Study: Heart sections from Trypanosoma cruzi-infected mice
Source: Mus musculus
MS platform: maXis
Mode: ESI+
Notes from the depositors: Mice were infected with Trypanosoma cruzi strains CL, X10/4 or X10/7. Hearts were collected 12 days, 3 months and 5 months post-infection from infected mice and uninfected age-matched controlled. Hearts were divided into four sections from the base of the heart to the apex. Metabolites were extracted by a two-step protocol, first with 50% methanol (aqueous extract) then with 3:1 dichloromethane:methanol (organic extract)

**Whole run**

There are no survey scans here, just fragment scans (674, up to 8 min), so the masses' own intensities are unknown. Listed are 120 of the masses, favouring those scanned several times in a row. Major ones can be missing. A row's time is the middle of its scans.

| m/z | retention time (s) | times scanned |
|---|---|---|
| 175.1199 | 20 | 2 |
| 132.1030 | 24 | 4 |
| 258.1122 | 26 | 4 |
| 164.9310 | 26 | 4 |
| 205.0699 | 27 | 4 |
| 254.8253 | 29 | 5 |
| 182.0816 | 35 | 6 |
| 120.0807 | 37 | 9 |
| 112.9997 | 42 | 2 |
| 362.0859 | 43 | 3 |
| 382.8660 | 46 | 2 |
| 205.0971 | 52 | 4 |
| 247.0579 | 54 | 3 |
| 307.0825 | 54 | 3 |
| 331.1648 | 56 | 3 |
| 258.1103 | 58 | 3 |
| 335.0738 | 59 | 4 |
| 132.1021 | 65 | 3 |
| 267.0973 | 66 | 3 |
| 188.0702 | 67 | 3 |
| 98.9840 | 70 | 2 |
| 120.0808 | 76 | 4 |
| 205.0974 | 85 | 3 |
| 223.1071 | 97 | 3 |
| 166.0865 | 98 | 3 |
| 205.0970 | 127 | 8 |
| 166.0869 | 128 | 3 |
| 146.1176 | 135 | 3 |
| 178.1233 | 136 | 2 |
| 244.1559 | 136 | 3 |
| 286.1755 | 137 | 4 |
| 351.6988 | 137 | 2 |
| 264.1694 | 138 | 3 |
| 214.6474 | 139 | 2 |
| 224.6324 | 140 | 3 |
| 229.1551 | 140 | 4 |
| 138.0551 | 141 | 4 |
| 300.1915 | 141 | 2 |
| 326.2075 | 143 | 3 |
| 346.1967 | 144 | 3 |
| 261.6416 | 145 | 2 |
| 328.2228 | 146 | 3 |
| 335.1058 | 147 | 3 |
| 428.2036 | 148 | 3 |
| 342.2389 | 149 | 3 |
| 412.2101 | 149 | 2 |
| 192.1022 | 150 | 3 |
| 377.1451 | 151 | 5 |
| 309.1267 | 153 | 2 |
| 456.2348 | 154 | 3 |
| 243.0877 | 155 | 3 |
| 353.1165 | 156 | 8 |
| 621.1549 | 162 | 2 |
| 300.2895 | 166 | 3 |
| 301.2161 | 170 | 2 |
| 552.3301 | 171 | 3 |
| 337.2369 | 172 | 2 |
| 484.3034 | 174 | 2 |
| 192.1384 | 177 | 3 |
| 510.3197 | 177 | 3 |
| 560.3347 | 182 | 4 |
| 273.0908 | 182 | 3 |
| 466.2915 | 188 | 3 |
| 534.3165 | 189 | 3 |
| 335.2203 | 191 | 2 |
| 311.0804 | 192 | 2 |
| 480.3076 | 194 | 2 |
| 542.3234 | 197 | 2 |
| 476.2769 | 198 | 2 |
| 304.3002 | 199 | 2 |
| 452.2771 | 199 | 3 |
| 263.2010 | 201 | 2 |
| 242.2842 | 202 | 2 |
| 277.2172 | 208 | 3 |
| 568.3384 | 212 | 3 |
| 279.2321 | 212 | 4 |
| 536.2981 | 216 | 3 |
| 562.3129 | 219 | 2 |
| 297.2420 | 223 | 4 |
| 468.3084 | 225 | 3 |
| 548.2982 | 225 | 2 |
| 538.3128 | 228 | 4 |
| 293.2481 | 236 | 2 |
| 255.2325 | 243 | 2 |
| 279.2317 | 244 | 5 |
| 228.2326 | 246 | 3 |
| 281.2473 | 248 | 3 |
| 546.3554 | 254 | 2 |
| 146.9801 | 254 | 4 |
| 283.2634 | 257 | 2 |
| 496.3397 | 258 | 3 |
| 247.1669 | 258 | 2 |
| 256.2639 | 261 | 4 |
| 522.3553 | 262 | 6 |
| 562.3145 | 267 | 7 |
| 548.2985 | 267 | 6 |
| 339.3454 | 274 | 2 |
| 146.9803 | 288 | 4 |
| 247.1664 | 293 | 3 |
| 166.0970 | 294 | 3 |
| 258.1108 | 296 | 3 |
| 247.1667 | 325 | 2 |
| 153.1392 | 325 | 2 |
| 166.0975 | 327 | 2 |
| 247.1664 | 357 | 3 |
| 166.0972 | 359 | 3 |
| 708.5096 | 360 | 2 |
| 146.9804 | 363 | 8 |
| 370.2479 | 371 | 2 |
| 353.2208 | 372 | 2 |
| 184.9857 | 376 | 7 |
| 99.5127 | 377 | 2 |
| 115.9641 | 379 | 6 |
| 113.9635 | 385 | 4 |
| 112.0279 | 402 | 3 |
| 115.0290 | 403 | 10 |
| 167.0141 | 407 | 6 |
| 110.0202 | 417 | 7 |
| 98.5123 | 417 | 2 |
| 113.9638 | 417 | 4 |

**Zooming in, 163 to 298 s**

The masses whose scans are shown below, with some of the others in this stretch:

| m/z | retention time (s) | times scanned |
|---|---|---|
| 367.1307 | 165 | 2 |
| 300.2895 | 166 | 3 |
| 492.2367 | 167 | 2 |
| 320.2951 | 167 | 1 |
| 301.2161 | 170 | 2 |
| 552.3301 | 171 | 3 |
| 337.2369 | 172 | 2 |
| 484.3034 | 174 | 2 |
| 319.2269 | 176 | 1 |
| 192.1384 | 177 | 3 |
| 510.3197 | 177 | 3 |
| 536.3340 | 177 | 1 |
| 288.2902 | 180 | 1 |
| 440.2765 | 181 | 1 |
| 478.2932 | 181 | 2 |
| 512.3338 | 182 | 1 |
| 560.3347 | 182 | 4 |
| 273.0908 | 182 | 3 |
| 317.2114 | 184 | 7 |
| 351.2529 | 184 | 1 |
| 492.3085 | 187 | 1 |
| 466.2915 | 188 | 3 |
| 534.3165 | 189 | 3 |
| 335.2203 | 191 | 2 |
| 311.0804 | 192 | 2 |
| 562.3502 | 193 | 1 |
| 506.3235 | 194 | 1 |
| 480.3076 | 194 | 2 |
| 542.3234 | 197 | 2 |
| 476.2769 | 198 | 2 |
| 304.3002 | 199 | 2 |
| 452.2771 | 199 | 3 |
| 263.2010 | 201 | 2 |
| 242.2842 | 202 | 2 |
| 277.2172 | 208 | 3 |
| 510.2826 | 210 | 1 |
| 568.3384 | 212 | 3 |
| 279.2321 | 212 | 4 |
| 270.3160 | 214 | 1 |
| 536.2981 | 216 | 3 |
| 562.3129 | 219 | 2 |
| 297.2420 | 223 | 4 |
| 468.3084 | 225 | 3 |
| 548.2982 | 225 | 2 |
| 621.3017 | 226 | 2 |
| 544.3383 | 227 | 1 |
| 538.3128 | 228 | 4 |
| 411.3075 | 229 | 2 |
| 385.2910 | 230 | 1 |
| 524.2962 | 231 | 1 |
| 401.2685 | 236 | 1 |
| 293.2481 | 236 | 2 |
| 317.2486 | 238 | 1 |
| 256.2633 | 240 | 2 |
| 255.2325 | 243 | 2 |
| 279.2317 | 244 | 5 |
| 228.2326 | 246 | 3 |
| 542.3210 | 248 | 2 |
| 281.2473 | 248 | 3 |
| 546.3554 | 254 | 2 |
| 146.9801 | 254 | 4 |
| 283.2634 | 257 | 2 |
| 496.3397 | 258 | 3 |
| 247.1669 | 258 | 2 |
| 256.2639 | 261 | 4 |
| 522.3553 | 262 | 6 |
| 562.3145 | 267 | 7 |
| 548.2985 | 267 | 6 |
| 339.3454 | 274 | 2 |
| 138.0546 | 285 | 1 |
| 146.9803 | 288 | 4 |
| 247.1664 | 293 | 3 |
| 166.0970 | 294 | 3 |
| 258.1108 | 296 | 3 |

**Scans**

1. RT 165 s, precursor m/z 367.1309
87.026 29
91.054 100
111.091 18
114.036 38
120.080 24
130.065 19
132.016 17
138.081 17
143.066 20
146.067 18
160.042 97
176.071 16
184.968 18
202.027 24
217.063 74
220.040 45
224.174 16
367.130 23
Small ions: 130.065 C9H8N+, 120.080 C8H10N+, 111.091 C6H11N2+, 91.054 C7H7+.

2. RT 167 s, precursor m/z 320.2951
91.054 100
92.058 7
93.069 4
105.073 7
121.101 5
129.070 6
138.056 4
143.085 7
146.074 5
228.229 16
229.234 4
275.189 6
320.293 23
Best ion formula, uncertain: C21H38NO+. (p = 0.56).
Fragment ions:
- 91.054 = C7H7+
- 93.069 = C7H9+
- 121.101 = C9H13+
- 129.070 = C10H9+
- 143.085 = C11H11+
- 320.293 = precursor

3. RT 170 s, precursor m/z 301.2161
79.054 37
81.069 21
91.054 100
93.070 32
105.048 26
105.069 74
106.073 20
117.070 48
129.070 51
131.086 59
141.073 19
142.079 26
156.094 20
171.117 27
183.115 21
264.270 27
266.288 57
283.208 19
The ion is C20H29O2+. (p = 1.00).
Fragment ions:
- 79.054 = C6H7+
- 81.069 = C6H9+
- 91.054 = C7H7+
- 93.070 = C7H9+
- 105.069 = C8H9+
- 117.070 = C9H9+
- 129.070 = C10H9+
- 131.086 = C10H11+
- 171.117 = C13H15+
Ranked candidates:
- Etynodiol, C#CC1(O)CCC2C3CCC4=CC(O)CCC4C3CCC21C as [M+H]+: 17%
- CCCCCC(O)C=CC=CCC=CC=CC1CCCC(=O)O1 as [M+H-H2O]+: 7%
- none of these: 76%

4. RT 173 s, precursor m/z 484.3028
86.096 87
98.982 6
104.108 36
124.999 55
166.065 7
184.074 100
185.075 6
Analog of PC 16:0; mass difference -26.0157, -C2H2. Ion C22H47NO8P+, neutral C22H46NO8P. Likely change: C2H2 fewer. Treat the relationship as a lead only.
Fragment ions:
- 86.096 = C5H12N+
- 104.108 = C5H14NO+
- 124.999 = C2H6O4P+
- 166.065 = C12H8N+
- 184.074 = C5H15NO4P+

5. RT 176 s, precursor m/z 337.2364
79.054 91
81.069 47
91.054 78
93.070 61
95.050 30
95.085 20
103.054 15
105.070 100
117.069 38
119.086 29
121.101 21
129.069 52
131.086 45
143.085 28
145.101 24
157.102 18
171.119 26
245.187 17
The ion is C20H33O4+. (p = 1.00).
Fragment ions:
- 79.054 = C6H7+
- 91.054 = C7H7+
- 93.070 = C7H9+
- 95.050 = C6H7O+
- 95.085 = C7H11+
- 103.054 = C8H7+
- 105.070 = C8H9+
- 117.069 = C9H9+
- 119.086 = C9H11+
- 121.101 = C9H13+
- 131.086 = C10H11+
- 143.085 = C11H11+
- 145.101 = C11H13+
- 157.102 = C12H13+

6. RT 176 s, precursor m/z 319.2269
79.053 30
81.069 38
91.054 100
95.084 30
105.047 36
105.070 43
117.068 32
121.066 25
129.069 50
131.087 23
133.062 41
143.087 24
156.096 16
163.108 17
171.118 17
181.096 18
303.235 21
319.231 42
The ion is C20H31O3+. This scan alone may not settle the call.

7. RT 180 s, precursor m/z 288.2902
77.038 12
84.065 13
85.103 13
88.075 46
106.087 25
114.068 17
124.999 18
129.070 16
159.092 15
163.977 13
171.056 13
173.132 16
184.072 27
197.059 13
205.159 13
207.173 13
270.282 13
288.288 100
Small ions: 106.087 C4H12NO2+, 88.075 C4H10NO+.

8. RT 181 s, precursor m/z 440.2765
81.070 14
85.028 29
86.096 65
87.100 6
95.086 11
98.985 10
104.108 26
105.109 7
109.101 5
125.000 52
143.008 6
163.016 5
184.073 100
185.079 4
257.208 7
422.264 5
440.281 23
lysophosphatidylcholine; LPC 12:0; C20H42NO7P; [M+H]+.
Fragment ions:
- 81.070 = C6H9+
- 85.028 = C4H5O2+
- 86.096 = C5H12N+
- 95.086 = C7H11+
- 98.985 = H4O4P+
- 109.101 = C8H13+
- 125.000 = C2H6O4P+
- 163.016 = C5H8O4P+
- 184.073 = C5H15NO4P+
- 422.264 = C20H41NO6P+
- 440.281 = precursor

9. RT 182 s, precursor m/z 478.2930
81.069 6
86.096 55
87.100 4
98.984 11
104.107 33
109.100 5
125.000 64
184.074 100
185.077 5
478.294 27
[M+H]+ of LPC 15:2, C23H44NO7P (rule-based lipid annotation).
Fragment ions:
- 81.069 = C6H9+
- 86.096 = C5H12N+
- 98.984 = H4O4P+
- 104.107 = C5H14NO+
- 109.100 = C8H13+
- 125.000 = C2H6O4P+
- 184.074 = C5H15NO4P+
- 478.294 = precursor

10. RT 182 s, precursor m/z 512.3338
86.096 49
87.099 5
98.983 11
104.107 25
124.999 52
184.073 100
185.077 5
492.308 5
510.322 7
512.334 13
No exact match. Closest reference: PC 16:0 ([M+H]+ 510.3190), shifted by +2.0157 (+H2). Likely C24H50NO8P, observed as [M+H]+. Likely change: two more hydrogens (a reduced form).
Fragment ions:
- 86.096 = C5H12N+
- 104.107 = C5H14NO+
- 124.999 = C2H6O4P+
- 184.073 = C5H15NO4P+
- 512.334 = precursor

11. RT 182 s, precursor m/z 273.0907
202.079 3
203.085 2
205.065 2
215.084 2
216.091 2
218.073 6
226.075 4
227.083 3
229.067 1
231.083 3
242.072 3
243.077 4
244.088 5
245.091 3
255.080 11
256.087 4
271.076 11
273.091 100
The ion is C19H13O2+. (p = 1.00).
Fragment ions:
- 202.079 = C16H10+•
- 203.085 = C16H11+
- 205.065 = C15H9O+
- 215.084 = C17H11+
- 218.073 = C16H10O+•
- 242.072 = C18H10O+•
- 244.088 = C18H12O+•
- 255.080 = C19H11O+
- 256.087 = C19H12O+•
- 273.091 = precursor

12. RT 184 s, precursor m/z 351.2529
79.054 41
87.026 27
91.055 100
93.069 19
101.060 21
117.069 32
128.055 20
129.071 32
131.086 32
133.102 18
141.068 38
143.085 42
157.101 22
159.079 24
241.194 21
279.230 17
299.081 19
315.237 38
The ion is C21H35O4+. (p = 0.99).
Fragment ions:
- 79.054 = C6H7+
- 91.055 = C7H7+
- 93.069 = C7H9+
- 101.060 = C5H9O2+
- 117.069 = C9H9+
- 131.086 = C10H11+
- 133.102 = C10H13+
- 143.085 = C11H11+
- 157.101 = C12H13+
- 159.079 = C11H11O+
- 241.194 = C18H25+
Ranked candidates:
- Carboprostacyclin, CCCCCC(O)C=CC1C(O)CC2CC(=CCCCC(=O)O)CC21 as [M+H]+: 8%
- CCCCCC(O)C=CC1C(O)CC(O)C1CC=CCCCC(=O)OC as [M+H-H2O]+: 7%
- CCCCCC(O)C=CC1CCC(O)C1CC#CCCCC(=O)OC as [M+H]+: 6%
- Carboprost, CCCCCC(C)(O)C=CC1C(O)CC(O)C1CC=CCCCC(=O)O as [M+H-H2O]+: 4%
- none of these: 75%

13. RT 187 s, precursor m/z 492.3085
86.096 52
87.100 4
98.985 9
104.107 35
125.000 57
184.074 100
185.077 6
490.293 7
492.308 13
lysophosphatidylcholine; LPC 16:2; C24H46NO7P; [M+H]+.
Fragment ions:
- 86.096 = C5H12N+
- 98.985 = H4O4P+
- 104.107 = C5H14NO+
- 125.000 = C2H6O4P+
- 184.074 = C5H15NO4P+
- 492.308 = precursor

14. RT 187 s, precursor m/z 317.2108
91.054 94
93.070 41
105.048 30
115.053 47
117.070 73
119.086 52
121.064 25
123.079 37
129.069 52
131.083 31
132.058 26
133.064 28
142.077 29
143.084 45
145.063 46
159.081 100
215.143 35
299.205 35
The ion is C20H29O3+. (p = 1.00).
Fragment ions:
- 91.054 = C7H7+
- 93.070 = C7H9+
- 115.053 = C9H7+
- 117.070 = C9H9+
- 119.086 = C9H11+
- 121.064 = C8H9O+
- 123.079 = C8H11O+
- 129.069 = C10H9+
- 132.058 = C9H8O+•
- 133.064 = C9H9O+
- 142.077 = C11H10+•
- 159.081 = C11H11O+
- 215.143 = C15H19O+
Ranked candidates:
- 15-deoxy-PGJ2, CCCCCC=CC=C1C(=O)C=CC1CC=CCCCC(=O)O as [M+H]+: 40%
- Prostaglandin J2, CCCCCC(O)C=CC1C(=O)C=CC1CC=CCCCC(=O)O as [M+H-H2O]+: 28%
- 15-deoxy-Delta(12,14)-prostaglandin A2, CCCCCC=CC=C1C=CC(=O)C1CC=CCCCC(=O)O as [M+H]+: 7%
- none of these: 25%

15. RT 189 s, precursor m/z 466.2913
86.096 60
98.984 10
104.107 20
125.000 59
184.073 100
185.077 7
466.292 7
lysophosphatidylcholine; LPC 14:1; C22H44NO7P; [M+H]+.
Fragment ions:
- 86.096 = C5H12N+
- 98.984 = H4O4P+
- 104.107 = C5H14NO+
- 125.000 = C2H6O4P+
- 184.073 = C5H15NO4P+
- 466.292 = precursor

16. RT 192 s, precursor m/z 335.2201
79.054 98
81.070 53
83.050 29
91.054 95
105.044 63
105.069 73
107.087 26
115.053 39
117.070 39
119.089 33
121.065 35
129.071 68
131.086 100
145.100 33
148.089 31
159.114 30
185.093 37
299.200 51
The ion is C20H31O4+. (p = 1.00).
Fragment ions:
- 79.054 = C6H7+
- 81.070 = C6H9+
- 83.050 = C5H7O+
- 91.054 = C7H7+
- 105.069 = C8H9+
- 115.053 = C9H7+
- 117.070 = C9H9+
- 121.065 = C8H9O+
- 129.071 = C10H9+
- 131.086 = C10H11+
- 148.089 = C10H12O+•
- 299.200 = C20H27O2+

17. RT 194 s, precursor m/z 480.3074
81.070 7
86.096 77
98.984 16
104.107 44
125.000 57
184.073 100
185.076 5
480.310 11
[M+H]+ of LPC 15:1, C23H46NO7P (rule-based lipid annotation). Double-bond position and branching are not determined.
Fragment ions:
- 81.070 = C6H9+
- 86.096 = C5H12N+
- 98.984 = H4O4P+
- 104.107 = C5H14NO+
- 125.000 = C2H6O4P+
- 184.073 = C5H15NO4P+
- 480.310 = precursor

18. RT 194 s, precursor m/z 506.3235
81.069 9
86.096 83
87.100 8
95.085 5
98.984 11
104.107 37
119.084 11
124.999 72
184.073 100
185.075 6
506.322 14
lysophosphatidylcholine; LPC 17:2; C25H48NO7P; [M+H]+. The chain is known only by its carbons and double bonds.
Fragment ions:
- 81.069 = C6H9+
- 86.096 = C5H12N+
- 95.085 = C7H11+
- 98.984 = H4O4P+
- 104.107 = C5H14NO+
- 124.999 = C2H6O4P+
- 184.073 = C5H15NO4P+
- 506.322 = precursor

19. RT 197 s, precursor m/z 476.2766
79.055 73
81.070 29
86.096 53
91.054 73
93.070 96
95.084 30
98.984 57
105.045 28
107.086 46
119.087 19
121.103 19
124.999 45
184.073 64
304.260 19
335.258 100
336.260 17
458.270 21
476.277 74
Best ion formula, uncertain: C23H43NO7P+. (p = 0.76). Class: Glycerophospholipids.
Fragment ions:
- 79.055 = C6H7+
- 81.070 = C6H9+
- 86.096 = C5H12N+
- 91.054 = C7H7+
- 93.070 = C7H9+
- 98.984 = H4O4P+
- 107.086 = C8H11+
- 119.087 = C9H11+
- 124.999 = C2H6O4P+
- 184.073 = C5H15NO4P+
- 335.258 = C21H35O3+
- 476.277 = precursor

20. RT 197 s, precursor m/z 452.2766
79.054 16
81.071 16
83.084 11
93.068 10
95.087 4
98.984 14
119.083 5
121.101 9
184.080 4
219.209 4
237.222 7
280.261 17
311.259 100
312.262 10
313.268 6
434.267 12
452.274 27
LPE 16:1, C21H42NO7P, [M+H]+; lysophosphatidylethanolamine by its class-specific fragments.
Fragment ions:
- 79.054 = C6H7+
- 98.984 = H4O4P+
- 121.101 = C9H13+
- 237.222 = C16H29O+
- 311.259 = C19H35O3+
- 434.267 = C21H41NO6P+
- 452.274 = precursor

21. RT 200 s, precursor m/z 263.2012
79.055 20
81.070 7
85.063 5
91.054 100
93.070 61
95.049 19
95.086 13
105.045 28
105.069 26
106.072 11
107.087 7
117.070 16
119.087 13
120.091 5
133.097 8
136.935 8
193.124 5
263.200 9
The ion is C17H27O2+. (p = 1.00).
Fragment ions:
- 79.055 = C6H7+
- 81.070 = C6H9+
- 91.054 = C7H7+
- 93.070 = C7H9+
- 95.049 = C6H7O+
- 95.086 = C7H11+
- 117.070 = C9H9+
- 263.200 = precursor

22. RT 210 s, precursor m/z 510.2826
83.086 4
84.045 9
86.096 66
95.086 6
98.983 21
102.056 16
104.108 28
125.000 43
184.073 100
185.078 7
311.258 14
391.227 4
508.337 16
Small ions: 104.108 C5H14NO+, 95.086 C7H11+, 86.096 C5H12N+, 84.045 C4H6NO+. Candidate ion formulas, none certain: C23H45NO9P+ 0.38.

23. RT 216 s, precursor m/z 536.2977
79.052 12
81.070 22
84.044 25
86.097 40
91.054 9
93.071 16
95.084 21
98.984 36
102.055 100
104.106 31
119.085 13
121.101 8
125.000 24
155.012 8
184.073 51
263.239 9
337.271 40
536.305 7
Small ions: 121.101 C9H13+, 119.085 C9H11+, 104.106 C5H14NO+, 102.055 C4H8NO2+, 93.071 C7H9+, 91.054 C7H7+, 86.097 C5H12N+, 84.044 C4H6NO+, 81.070 C6H9+.

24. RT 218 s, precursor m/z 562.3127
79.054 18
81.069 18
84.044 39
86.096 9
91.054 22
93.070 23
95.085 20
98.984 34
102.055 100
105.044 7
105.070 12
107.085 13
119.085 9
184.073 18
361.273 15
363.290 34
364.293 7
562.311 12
C27H49NO9P+; most likely C27H48NO9P as [M+H]+. No structure assigned. (p = 0.89).
Fragment ions:
- 79.054 = C6H7+
- 81.069 = C6H9+
- 84.044 = C4H6NO+
- 86.096 = C5H12N+
- 91.054 = C7H7+
- 93.070 = C7H9+
- 95.085 = C7H11+
- 98.984 = H4O4P+
- 102.055 = C4H8NO2+
- 105.070 = C8H9+
- 107.085 = C8H11+
- 119.085 = C9H11+
- 184.073 = C5H15NO4P+
- 361.273 = C23H37O3+
- 363.290 = C23H39O3+

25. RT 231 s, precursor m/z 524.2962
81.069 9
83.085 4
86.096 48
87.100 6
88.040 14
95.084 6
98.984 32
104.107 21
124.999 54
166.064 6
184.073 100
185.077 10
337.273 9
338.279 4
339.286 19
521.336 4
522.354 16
Tentatively the lipid LPS 18:1 (C24H46NO9P, [M+H]+). (p = 0.67).
Fragment ions:
- 81.069 = C6H9+
- 83.085 = C6H11+
- 86.096 = C5H12N+
- 88.040 = C3H6NO2+
- 98.984 = H4O4P+
- 104.107 = C5H14NO+
- 124.999 = C2H6O4P+
- 166.064 = C12H8N+
- 184.073 = C5H15NO4P+
- 337.273 = C21H37O3+

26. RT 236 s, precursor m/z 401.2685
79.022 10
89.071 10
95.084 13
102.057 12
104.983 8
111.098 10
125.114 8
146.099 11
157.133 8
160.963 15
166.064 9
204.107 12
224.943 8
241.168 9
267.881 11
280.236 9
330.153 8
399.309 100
Best ion formula, uncertain: C25H37O4+. Much of the strong signal is not assigned to this ion.

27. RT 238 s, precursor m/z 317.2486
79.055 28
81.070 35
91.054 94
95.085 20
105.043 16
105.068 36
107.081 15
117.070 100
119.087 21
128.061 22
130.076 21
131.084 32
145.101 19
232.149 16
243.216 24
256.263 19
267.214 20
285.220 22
The ion is C21H33O2+.

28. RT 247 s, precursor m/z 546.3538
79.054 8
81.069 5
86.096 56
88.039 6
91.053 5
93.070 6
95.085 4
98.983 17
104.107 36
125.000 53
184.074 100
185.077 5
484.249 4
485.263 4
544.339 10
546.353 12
Tentatively the lipid LPC 20:3 (C28H52NO7P, [M+H]+). (p = 0.60).
Fragment ions:
- 79.054 = C6H7+
- 81.069 = C6H9+
- 86.096 = C5H12N+
- 88.039 = C3H6NO2+
- 91.053 = C7H7+
- 93.070 = C7H9+
- 95.085 = C7H11+
- 98.983 = H4O4P+
- 104.107 = C5H14NO+
- 125.000 = C2H6O4P+
- 184.074 = C5H15NO4P+
- 546.353 = precursor

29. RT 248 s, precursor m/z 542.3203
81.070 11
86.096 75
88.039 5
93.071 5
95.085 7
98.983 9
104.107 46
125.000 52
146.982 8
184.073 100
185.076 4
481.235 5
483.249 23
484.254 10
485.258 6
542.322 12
Likely the lipid LPC 20:5 (C28H48NO7P, [M+H]+). (p = 0.76).
Fragment ions:
- 81.070 = C6H9+
- 86.096 = C5H12N+
- 88.039 = C3H6NO2+
- 95.085 = C7H11+
- 98.983 = H4O4P+
- 104.107 = C5H14NO+
- 125.000 = C2H6O4P+
- 184.073 = C5H15NO4P+
- 483.249 = C25H40O7P+
- 542.322 = precursor

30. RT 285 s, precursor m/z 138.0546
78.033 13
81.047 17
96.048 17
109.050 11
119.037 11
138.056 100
Best ion formula, uncertain: C7H8NO2+.

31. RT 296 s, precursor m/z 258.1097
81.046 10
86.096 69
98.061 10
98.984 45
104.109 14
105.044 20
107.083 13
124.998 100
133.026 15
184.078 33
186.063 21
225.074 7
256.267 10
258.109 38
Best ion formula, uncertain: C8H21NO6P+. Possibly formed in the source.

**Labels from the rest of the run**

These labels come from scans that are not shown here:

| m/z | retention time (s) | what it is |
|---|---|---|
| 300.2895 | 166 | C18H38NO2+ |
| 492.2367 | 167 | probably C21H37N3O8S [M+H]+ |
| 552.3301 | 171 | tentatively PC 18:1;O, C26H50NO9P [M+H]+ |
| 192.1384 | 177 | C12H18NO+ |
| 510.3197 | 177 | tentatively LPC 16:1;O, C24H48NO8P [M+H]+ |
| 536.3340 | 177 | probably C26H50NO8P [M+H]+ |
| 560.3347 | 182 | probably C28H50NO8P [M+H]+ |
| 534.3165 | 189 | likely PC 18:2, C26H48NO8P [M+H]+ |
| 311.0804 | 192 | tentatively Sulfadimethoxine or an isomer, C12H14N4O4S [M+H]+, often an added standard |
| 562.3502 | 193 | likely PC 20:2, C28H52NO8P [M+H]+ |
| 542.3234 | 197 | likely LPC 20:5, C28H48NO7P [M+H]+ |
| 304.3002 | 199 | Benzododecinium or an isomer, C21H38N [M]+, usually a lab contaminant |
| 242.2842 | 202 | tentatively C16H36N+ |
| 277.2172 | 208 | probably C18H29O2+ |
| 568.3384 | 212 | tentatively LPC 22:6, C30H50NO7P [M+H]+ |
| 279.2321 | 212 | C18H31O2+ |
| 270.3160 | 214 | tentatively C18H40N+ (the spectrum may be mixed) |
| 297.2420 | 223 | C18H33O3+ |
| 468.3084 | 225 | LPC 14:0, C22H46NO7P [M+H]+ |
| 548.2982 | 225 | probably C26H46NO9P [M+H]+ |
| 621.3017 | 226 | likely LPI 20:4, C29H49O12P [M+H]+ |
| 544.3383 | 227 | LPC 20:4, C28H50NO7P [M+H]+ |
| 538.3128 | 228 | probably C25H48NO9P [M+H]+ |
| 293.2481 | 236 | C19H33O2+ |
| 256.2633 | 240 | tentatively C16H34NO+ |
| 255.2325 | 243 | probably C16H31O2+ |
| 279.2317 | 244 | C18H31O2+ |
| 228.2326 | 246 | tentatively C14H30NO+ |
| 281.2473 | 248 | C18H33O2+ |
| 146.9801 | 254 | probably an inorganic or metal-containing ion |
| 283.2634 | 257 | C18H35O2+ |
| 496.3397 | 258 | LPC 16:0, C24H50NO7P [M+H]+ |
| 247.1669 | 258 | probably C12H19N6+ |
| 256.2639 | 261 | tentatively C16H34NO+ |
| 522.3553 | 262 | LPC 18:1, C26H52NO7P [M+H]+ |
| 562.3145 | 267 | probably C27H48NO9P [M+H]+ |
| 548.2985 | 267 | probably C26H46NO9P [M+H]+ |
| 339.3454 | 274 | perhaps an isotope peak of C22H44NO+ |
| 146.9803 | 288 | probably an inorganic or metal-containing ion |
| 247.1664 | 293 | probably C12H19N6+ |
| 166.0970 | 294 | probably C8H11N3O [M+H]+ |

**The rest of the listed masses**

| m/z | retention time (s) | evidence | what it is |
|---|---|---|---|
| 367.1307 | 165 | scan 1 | unknown |
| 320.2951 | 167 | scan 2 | tentatively C21H38NO+ |
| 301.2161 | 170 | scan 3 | C20H29O2+ |
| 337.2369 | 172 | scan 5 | C20H33O4+ |
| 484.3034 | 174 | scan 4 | C22H47NO8P+ |
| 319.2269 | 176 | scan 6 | probably C20H31O3+ |
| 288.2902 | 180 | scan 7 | unknown |
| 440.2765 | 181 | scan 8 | LPC 12:0, C20H42NO7P [M+H]+ |
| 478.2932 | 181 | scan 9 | LPC 15:2, C23H44NO7P [M+H]+ |
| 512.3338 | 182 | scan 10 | probably C24H50NO8P [M+H]+ |
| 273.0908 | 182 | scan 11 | C19H13O2+ |
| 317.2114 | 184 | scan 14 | C20H29O3+ |
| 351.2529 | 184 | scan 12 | C21H35O4+ |
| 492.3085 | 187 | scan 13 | LPC 16:2, C24H46NO7P [M+H]+ |
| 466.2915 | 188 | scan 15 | LPC 14:1, C22H44NO7P [M+H]+ |
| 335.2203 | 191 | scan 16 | C20H31O4+ |
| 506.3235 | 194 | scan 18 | LPC 17:2, C25H48NO7P [M+H]+ |
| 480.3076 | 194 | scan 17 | LPC 15:1, C23H46NO7P [M+H]+ |
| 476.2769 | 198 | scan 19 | tentatively C23H43NO7P+ |
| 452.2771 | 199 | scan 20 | LPE 16:1, C21H42NO7P [M+H]+ |
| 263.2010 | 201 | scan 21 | C17H27O2+ |
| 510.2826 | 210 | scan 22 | unknown |
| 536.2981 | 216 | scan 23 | unknown |
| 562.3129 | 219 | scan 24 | probably C27H48NO9P [M+H]+ |
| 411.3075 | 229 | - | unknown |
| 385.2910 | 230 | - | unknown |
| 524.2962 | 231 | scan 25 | tentatively LPS 18:1, C24H46NO9P [M+H]+ |
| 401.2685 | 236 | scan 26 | tentatively C25H37O4+ (the spectrum may be mixed) |
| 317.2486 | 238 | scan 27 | probably C21H33O2+ |
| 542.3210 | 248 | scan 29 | likely LPC 20:5, C28H48NO7P [M+H]+ |
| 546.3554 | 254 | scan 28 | tentatively LPC 20:3, C28H52NO7P [M+H]+ |
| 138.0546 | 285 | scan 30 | tentatively C7H8NO2+ |
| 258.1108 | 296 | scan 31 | tentatively C8H21NO6P+ |